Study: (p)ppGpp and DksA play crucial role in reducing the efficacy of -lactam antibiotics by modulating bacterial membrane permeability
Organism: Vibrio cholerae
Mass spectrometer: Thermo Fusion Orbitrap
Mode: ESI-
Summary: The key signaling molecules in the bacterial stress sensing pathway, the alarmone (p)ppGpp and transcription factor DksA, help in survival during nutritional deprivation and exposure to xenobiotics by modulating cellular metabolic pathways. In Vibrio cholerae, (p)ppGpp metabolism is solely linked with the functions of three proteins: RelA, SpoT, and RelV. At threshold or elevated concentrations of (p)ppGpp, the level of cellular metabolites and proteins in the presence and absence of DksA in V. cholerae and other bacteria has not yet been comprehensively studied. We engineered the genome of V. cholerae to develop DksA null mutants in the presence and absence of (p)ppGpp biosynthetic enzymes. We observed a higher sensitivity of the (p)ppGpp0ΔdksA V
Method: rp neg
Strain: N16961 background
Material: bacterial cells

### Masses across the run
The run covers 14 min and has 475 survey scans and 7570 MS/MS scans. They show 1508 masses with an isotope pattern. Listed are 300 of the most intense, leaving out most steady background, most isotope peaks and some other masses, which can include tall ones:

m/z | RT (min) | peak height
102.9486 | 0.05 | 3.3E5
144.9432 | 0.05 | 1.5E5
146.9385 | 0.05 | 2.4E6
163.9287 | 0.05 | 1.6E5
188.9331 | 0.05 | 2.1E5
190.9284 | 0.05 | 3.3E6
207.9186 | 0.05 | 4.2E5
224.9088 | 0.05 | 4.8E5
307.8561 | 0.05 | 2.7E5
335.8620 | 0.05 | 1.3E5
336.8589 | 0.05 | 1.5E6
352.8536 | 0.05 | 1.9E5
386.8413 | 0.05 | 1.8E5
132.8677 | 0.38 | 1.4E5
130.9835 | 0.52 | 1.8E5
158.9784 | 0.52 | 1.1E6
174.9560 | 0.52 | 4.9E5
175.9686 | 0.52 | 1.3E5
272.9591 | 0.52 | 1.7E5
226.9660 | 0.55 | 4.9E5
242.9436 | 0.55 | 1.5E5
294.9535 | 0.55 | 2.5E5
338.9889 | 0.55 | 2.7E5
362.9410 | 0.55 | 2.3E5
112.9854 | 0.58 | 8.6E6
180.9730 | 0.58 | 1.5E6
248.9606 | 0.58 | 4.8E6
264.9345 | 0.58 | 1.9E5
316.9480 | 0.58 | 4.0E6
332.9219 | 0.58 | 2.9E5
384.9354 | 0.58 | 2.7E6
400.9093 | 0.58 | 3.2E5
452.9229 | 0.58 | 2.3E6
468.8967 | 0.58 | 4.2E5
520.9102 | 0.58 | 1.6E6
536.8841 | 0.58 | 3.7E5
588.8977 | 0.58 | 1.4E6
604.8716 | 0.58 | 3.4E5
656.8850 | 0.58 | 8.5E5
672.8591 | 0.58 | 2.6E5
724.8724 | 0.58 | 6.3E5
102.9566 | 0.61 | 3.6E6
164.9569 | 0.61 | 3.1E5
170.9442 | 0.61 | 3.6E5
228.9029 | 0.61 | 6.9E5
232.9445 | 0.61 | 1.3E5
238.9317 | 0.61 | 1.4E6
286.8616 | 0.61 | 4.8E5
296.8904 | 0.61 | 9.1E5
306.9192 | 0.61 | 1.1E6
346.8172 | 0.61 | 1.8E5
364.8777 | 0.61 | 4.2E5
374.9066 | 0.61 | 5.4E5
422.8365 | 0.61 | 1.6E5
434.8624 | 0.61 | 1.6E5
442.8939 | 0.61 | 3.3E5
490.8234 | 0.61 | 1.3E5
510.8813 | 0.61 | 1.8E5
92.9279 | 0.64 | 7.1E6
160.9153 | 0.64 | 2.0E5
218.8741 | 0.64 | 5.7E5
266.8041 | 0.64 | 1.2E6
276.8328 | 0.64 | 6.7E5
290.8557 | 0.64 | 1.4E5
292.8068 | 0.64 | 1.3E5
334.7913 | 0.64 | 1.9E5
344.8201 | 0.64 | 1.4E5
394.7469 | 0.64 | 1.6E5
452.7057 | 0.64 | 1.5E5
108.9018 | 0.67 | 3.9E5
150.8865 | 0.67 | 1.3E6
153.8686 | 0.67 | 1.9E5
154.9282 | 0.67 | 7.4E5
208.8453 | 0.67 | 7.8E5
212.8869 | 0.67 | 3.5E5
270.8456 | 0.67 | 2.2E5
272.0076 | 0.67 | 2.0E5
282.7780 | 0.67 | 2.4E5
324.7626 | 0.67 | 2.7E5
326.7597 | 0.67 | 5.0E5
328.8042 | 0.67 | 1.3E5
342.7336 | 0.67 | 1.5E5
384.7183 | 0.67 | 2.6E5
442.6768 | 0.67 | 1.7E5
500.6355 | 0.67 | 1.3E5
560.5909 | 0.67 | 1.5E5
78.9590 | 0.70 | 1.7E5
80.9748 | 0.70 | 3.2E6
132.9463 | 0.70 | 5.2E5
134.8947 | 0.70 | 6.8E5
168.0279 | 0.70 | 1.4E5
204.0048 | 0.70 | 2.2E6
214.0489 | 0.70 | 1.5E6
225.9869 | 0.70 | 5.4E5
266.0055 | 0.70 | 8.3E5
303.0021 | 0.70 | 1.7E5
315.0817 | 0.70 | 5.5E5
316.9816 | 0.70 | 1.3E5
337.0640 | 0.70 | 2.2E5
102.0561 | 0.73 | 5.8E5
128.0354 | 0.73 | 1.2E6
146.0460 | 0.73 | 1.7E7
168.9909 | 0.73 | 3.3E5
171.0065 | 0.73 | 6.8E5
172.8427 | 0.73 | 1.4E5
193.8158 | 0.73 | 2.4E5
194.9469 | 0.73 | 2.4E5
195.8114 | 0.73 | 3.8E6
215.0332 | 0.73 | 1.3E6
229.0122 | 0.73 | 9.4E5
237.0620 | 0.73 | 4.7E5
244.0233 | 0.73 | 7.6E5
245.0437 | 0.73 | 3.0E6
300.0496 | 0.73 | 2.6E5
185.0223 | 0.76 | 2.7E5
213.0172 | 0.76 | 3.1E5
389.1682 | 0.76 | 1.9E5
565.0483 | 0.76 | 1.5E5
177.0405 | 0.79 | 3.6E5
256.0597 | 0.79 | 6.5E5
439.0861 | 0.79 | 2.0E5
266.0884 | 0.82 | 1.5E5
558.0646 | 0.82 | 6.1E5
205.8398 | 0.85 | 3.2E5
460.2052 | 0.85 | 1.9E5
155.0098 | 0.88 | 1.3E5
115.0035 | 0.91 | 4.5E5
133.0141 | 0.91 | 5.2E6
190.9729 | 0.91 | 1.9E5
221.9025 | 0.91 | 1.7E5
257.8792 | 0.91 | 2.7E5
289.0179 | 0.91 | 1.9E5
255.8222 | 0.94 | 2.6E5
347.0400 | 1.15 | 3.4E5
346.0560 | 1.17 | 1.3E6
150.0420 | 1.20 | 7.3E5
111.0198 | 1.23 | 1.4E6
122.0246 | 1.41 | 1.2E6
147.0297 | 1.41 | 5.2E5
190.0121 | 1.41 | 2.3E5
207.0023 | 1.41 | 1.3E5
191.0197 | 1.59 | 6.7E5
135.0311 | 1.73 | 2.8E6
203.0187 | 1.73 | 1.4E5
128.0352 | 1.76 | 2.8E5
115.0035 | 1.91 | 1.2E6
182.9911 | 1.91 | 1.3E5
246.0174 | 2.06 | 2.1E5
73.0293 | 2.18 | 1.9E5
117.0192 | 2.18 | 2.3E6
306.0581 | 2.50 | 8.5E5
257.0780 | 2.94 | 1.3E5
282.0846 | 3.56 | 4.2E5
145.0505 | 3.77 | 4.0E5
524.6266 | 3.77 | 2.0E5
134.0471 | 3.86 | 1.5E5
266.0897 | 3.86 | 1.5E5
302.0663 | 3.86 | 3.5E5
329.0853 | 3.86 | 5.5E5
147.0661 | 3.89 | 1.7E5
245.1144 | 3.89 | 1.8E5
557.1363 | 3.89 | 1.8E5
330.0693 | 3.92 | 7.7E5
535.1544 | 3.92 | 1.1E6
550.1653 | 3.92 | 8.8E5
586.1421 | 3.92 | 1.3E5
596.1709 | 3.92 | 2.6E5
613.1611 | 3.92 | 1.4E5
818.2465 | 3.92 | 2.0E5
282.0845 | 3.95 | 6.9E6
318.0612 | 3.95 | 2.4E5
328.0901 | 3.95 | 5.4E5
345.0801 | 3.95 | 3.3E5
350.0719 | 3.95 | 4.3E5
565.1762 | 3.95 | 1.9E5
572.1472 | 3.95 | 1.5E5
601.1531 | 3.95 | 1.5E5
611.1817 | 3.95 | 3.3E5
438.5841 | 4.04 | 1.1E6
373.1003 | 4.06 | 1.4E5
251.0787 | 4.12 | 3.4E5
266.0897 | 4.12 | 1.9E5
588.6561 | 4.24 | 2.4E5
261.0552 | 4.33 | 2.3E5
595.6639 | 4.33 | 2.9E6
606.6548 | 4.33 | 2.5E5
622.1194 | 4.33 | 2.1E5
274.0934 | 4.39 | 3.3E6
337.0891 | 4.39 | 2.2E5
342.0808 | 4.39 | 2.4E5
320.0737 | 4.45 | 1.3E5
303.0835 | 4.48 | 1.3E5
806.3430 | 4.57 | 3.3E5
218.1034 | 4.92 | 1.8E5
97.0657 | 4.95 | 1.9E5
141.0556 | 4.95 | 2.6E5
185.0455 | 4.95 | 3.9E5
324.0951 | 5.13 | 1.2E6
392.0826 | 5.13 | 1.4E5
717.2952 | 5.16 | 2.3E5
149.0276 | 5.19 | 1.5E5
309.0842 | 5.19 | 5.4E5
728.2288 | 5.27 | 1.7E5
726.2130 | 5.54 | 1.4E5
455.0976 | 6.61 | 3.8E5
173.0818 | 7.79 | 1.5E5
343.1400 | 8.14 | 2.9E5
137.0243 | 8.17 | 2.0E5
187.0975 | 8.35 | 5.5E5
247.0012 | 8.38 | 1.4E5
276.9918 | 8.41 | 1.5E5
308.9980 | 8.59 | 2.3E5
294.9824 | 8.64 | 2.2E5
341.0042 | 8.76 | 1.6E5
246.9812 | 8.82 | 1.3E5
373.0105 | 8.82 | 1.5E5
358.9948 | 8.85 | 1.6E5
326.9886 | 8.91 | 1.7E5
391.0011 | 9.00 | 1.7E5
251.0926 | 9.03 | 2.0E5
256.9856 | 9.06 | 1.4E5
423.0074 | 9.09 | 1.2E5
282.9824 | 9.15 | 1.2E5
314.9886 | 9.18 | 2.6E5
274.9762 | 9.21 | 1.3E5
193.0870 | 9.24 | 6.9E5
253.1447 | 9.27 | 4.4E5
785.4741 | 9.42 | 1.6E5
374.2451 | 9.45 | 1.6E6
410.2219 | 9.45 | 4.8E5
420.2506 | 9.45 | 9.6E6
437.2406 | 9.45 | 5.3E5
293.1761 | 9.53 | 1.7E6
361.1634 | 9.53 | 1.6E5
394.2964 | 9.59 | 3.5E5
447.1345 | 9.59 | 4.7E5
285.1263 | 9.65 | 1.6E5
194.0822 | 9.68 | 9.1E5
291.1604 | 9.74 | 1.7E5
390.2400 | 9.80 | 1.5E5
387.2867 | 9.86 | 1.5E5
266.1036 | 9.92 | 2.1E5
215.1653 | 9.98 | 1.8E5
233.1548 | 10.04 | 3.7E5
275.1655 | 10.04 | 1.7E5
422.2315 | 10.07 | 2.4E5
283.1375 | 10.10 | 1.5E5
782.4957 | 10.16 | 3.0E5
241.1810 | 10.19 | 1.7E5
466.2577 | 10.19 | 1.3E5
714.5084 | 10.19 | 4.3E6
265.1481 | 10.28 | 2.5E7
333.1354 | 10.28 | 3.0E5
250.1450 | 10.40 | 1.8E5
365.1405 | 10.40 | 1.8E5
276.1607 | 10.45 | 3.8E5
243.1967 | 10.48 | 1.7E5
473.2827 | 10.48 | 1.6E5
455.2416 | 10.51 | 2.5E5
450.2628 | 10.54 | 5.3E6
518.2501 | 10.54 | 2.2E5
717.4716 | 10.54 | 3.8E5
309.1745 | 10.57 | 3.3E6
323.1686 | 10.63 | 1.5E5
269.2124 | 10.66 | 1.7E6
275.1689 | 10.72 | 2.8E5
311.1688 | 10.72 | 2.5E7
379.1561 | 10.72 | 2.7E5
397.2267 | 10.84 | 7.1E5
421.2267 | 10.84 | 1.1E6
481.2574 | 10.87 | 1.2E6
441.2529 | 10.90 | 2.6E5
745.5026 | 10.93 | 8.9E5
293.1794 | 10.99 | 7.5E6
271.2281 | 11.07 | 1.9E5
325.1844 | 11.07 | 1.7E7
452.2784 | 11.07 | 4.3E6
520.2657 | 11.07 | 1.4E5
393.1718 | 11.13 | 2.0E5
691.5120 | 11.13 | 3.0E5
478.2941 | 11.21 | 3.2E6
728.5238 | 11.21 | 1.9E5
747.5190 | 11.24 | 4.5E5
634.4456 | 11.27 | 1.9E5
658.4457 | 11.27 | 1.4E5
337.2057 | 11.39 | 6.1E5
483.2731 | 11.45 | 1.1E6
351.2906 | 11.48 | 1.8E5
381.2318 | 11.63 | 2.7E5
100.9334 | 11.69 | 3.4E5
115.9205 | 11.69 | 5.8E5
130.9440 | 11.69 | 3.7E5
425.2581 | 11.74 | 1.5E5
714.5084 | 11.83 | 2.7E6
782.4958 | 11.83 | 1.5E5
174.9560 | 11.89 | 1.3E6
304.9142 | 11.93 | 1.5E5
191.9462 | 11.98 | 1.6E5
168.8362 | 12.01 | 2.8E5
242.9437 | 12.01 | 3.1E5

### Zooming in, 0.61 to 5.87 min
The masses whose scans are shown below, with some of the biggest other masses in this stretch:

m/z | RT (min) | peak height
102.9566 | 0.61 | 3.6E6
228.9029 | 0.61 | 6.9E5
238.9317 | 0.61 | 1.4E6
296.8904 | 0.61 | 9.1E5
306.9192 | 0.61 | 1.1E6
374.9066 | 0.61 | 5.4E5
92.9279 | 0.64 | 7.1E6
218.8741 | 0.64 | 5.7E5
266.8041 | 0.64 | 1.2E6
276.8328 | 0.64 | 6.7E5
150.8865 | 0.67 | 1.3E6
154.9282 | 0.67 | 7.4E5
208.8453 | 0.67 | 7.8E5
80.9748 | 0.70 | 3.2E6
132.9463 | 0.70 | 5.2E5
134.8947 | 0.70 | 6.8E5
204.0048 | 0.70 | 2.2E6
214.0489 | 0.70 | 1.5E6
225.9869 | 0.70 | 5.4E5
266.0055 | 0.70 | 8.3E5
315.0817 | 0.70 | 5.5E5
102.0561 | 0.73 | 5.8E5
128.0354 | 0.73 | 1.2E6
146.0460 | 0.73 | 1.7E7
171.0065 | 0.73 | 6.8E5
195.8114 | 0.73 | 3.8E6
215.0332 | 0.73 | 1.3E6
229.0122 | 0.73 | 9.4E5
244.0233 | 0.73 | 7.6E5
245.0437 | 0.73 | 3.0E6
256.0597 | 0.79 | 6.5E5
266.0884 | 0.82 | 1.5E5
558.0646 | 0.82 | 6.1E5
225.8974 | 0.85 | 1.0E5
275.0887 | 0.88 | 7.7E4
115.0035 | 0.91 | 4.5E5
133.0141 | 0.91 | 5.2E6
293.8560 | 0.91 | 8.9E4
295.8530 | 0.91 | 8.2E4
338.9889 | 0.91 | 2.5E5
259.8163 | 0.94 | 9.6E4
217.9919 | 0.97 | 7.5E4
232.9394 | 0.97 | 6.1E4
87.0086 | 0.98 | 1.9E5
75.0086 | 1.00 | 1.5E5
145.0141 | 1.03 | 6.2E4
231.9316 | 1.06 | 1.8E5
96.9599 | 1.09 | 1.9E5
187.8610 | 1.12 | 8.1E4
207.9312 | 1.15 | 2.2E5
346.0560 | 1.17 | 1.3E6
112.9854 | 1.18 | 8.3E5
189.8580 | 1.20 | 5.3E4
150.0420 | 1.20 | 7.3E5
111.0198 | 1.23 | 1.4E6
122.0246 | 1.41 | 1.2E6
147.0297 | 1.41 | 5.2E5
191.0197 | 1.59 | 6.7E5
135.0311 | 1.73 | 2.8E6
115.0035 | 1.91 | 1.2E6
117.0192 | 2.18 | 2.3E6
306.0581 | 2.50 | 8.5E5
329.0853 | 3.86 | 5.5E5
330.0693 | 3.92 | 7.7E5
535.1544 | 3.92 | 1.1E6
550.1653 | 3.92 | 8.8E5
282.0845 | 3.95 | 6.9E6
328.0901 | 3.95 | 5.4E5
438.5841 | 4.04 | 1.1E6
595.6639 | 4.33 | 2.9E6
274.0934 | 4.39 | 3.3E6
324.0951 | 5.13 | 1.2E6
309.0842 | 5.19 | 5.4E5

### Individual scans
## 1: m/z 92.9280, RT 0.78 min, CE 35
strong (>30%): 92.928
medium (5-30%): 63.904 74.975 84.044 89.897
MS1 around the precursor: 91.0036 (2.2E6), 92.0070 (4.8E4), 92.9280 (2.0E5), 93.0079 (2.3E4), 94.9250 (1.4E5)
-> Likely inorganic or metal-containing ion.

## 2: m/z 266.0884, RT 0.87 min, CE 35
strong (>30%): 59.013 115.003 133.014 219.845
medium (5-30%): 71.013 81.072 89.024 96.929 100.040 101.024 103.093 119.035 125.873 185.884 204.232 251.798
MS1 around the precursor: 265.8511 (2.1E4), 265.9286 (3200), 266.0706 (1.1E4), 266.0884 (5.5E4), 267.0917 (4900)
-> Ion formula C9H16NO8-; adduct and structure open. Class: Organooxygen compounds.
Annotated peaks: 59.013 C2H3O2- | 71.013 C3H3O2- | 81.072 C6H9- | 89.024 C3H5O3- | 100.040 C4H6NO2- | 101.024 C4H5O3- | 115.003 C4H3O4- | 119.035 C4H7O4- | 133.014 C4H5O5-

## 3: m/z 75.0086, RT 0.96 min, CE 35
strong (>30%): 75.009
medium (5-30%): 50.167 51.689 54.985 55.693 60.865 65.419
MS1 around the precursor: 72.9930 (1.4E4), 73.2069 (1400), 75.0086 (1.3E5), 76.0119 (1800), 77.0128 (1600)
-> Ion formula C2H3O3-; adduct and structure open. This scan alone may not settle the call.

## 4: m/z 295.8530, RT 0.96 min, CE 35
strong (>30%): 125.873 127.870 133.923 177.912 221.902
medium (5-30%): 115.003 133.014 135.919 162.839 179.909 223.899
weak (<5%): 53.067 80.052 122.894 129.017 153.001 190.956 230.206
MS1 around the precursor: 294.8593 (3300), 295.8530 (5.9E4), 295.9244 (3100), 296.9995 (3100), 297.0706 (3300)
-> Likely inorganic or metal-containing ion.

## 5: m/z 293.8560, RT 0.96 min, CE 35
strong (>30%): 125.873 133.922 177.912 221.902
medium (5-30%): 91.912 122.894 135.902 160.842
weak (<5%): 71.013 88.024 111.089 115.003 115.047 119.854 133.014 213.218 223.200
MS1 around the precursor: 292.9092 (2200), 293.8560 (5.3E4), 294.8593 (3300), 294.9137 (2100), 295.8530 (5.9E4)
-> Likely inorganic or metal-containing ion.

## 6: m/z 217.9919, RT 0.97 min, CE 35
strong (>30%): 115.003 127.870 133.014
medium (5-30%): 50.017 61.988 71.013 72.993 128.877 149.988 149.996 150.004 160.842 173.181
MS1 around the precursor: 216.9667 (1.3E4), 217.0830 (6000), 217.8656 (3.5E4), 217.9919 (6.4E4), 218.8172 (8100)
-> No confident formula. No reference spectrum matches.

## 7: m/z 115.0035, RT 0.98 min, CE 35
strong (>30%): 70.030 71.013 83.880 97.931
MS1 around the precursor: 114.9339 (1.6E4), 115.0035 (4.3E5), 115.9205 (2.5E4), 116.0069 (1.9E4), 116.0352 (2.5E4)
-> Ion formula probably C4H3O4-. Much of the strong signal is not assigned to this ion.

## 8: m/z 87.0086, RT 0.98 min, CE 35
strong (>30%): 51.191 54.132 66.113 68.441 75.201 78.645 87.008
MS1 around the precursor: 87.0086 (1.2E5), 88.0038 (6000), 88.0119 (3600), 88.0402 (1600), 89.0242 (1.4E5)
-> Ion formula probably C3H3O3-. This ion alone may not settle the call. Much of the strong signal is not assigned to this ion.

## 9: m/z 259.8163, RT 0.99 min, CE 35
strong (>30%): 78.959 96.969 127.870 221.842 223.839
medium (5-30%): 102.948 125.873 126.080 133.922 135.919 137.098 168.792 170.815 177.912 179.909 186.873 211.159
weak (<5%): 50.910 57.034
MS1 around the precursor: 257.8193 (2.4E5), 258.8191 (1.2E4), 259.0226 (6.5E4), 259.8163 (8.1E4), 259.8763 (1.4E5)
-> Likely inorganic or metal-containing ion. The spectrum may be mixed.

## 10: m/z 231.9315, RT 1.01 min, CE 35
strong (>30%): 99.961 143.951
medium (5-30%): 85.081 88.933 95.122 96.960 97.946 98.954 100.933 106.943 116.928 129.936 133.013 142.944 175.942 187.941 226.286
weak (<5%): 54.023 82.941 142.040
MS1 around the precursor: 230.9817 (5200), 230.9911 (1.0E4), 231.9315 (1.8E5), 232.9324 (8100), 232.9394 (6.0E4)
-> Likely inorganic or metal-containing ion.

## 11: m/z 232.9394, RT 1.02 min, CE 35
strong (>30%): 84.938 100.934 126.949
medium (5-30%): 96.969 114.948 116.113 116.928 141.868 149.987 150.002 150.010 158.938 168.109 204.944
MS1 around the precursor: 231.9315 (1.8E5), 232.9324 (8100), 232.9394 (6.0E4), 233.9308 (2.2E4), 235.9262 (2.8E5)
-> Likely inorganic or metal-containing ion.

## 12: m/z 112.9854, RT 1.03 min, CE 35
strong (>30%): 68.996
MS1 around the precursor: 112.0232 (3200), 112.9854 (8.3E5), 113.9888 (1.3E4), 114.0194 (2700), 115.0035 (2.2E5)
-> [M-H]- of C2HF3O2, probably Trifluoroacetic acid, O=C(O)C(F)(F)F. Class: Carboxylic acids and derivatives. This scan alone may not settle the call.
Candidates for C2HF3O2 [M-H]-, with the chance of each: Trifluoroacetic acid, O=C(O)C(F)(F)F, p=0.77 | something else, p=0.23
Annotated peaks: 68.996 CF3-

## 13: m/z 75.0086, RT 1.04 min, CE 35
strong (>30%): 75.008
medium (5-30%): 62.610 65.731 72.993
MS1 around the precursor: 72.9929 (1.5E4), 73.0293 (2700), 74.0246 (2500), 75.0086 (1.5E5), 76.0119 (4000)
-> Ion formula C2H3O3-; adduct and structure open. This scan alone may not settle the call.

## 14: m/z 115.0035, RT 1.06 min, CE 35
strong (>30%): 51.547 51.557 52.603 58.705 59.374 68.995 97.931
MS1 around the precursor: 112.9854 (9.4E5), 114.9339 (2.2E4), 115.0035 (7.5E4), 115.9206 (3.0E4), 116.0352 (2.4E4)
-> Ion formula C4H3O4-; adduct and structure open. This scan alone may not settle the call. Much of the strong signal is not assigned to this ion.

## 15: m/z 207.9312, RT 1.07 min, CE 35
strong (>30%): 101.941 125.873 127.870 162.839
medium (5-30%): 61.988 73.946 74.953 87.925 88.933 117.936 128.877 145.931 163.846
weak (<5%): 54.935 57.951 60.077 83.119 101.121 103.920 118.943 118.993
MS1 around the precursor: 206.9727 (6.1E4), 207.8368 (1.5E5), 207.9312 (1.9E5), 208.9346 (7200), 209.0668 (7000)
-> Likely inorganic or metal-containing ion.

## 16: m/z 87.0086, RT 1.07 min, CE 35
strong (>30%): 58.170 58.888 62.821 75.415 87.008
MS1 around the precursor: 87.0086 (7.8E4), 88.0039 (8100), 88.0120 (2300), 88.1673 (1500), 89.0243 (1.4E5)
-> Ion formula probably C3H3O3-. This ion alone may not settle the call. Much of the strong signal is not assigned to this ion.

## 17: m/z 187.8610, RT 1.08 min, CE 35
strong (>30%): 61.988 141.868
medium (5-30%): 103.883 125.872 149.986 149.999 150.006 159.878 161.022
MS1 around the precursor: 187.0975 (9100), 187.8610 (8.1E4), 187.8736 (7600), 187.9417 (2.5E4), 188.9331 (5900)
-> Likely inorganic or metal-containing ion.

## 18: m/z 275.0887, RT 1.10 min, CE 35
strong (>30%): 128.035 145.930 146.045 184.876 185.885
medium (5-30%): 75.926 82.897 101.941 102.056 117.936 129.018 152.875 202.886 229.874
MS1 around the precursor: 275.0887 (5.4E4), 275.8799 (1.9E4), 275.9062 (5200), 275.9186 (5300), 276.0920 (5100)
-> [M-H]- of C10H16N2O7; best candidate, uncertain: .gamma.-Glutamyl-L-glutamic Acid, NC(CCC(=O)NC(CCC(=O)O)C(=O)O)C(=O)O. Much of the strong signal is not assigned to this ion.

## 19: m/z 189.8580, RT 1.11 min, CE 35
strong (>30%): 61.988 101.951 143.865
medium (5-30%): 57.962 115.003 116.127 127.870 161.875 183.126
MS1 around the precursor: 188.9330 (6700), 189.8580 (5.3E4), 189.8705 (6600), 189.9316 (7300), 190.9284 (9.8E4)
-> Likely inorganic or metal-containing ion.

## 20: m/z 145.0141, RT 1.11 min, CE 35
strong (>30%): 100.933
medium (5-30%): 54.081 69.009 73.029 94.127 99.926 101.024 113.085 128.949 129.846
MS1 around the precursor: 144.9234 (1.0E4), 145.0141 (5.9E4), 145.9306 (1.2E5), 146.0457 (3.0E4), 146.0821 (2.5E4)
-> Ion formula C5H5O5-; adduct and structure open. Much of the strong signal is not assigned to this ion.

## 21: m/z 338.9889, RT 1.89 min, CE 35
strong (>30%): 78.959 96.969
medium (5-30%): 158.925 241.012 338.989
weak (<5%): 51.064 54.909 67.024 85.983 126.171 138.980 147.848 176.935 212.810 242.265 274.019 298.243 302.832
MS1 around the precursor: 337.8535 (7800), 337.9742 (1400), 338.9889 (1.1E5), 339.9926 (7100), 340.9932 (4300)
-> Likely formula C6H14O12P2 ([M-H]-, ion C6H13O12P2-). This scan alone may not settle the call.
Candidates for C6H14O12P2 [M-H]-, with the chance of each: Fosfructose, O=P(O)(O)OCC1OC(O)(COP(=O)(O)O)C(O)C1O, p=0.24 | Fructose 2,6-bisphosphate, O=P(O)(O)OCC1OC(CO)(OP(=O)(O)O)C(O)C1O, p=0.08 | Glucose-1,6-diphosphate, O=P(O)(O)OCC1OC(OP(=O)(O)O)C(O)C(O)C1O, p=0.06 | 1,6-di-O-phosphono-fructose, O=C(COP(=O)(O)O)C(O)C(O)C(O)COP(=O)(O)O, p=0.05 | something else, p=0.57
Annotated peaks: 78.959 O3P- | 96.969 H2O4P- | 241.012 C6H10O8P- | 338.989 precursor

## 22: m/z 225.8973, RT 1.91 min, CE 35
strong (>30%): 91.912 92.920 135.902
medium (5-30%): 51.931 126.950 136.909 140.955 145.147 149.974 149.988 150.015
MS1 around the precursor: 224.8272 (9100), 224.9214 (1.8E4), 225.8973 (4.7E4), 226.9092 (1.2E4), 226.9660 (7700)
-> Likely inorganic or metal-containing ion.

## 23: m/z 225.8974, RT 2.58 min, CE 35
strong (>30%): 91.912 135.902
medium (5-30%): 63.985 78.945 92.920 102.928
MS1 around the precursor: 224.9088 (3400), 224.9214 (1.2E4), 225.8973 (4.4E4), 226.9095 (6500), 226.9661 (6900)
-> Likely inorganic or metal-containing ion.

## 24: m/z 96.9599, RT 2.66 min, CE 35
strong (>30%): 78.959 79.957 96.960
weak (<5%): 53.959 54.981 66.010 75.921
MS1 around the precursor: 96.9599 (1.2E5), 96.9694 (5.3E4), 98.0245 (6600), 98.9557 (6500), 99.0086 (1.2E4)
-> Likely inorganic or metal-containing ion.

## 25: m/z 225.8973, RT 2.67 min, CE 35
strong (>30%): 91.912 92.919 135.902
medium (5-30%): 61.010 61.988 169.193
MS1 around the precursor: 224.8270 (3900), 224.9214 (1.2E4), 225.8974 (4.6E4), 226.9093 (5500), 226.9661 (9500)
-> Likely inorganic or metal-containing ion.

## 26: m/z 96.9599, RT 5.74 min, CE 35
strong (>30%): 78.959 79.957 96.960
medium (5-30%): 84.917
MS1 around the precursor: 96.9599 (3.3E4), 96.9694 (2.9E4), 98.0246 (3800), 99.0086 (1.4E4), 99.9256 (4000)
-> Likely inorganic or metal-containing ion. This scan alone may not settle the call.

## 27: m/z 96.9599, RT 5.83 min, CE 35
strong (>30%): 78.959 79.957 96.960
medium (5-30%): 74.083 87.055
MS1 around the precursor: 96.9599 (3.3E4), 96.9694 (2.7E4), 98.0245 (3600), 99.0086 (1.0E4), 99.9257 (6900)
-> Likely inorganic or metal-containing ion. This scan alone may not settle the call.

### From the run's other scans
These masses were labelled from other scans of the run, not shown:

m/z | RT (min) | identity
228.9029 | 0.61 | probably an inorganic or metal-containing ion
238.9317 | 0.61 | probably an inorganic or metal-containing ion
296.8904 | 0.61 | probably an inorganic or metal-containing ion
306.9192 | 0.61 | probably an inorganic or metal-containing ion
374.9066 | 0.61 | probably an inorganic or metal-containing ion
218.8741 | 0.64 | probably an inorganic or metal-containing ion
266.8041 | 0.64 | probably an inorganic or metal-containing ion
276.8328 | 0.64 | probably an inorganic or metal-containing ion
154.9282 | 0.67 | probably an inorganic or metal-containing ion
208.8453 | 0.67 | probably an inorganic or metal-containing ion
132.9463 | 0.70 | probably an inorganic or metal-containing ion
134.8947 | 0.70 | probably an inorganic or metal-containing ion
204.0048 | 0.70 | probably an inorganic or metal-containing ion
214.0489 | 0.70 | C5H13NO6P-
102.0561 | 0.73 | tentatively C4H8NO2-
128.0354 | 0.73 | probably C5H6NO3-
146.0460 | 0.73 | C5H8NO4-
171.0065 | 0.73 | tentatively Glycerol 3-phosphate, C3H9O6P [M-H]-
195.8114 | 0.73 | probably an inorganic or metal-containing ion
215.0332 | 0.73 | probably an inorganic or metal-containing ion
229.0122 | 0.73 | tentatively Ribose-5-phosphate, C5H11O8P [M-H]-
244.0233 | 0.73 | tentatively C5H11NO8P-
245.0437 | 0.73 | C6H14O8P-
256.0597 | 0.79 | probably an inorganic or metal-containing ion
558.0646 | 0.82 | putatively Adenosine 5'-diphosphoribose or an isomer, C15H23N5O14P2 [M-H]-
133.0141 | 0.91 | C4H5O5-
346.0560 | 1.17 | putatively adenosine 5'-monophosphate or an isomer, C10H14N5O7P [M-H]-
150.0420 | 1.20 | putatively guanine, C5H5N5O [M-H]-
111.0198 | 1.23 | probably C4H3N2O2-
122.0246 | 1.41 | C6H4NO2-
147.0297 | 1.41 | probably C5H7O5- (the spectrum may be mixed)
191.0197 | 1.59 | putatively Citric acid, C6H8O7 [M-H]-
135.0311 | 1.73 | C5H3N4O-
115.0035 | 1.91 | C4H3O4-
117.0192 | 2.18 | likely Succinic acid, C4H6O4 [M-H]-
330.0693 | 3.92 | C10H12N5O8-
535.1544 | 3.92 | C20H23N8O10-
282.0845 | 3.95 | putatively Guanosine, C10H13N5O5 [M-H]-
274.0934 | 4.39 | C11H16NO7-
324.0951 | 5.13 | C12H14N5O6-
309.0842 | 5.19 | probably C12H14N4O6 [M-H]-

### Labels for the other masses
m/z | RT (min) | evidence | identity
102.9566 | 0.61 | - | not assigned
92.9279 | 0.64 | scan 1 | probably an inorganic or metal-containing ion
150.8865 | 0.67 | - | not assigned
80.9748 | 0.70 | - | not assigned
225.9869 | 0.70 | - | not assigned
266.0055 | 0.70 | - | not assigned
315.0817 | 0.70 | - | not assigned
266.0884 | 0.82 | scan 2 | C9H16NO8-
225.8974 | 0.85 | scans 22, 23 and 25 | probably an inorganic or metal-containing ion
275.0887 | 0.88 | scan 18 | tentatively .gamma.-Glutamyl-L-glutamic Acid, C10H16N2O7 [M-H]- (the spectrum may be mixed)
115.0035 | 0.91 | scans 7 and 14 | tentatively C4H3O4- (the spectrum may be mixed)
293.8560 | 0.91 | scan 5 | probably an inorganic or metal-containing ion
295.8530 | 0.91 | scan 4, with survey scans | probably an isotope peak of 293.8560
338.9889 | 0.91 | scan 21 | probably C6H14O12P2 [M-H]-
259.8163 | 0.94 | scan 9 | probably an inorganic or metal-containing ion
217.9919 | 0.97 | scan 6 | not assigned
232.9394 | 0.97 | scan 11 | probably an inorganic or metal-containing ion
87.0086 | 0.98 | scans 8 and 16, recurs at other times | tentatively C3H3O3- (the spectrum may be mixed) (perhaps background, or a peak's tail)
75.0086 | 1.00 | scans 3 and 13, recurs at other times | probably C2H3O3- (perhaps background, or a peak's tail)
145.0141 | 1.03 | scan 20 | probably C5H5O5- (the spectrum may be mixed)
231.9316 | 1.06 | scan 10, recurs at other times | probably an inorganic or metal-containing ion (perhaps background, or a peak's tail)
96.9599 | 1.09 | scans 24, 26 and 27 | probably an inorganic or metal-containing ion
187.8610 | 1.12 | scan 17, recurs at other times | probably an inorganic or metal-containing ion (perhaps background, or a peak's tail)
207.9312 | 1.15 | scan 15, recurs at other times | probably an inorganic or metal-containing ion (perhaps background, or a peak's tail)
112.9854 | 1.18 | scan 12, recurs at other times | likely Trifluoroacetic acid, C2HF3O2 [M-H]-, usually a lab contaminant (perhaps background, or a peak's tail)
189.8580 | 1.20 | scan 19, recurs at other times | probably an inorganic or metal-containing ion (perhaps background, or a peak's tail)
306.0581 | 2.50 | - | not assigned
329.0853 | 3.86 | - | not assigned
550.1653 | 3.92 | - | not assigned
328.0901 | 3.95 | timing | probably [M+HCOO]- of the molecule that gives 282.0845 (putatively Guanosine)
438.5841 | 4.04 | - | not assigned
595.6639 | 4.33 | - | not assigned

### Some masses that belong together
- At 3.95 min, 2 masses probably come from one molecule, putatively Guanosine (C10H13N5O5): 282.0845 [M-H]- and 328.0901 [M+HCOO]-.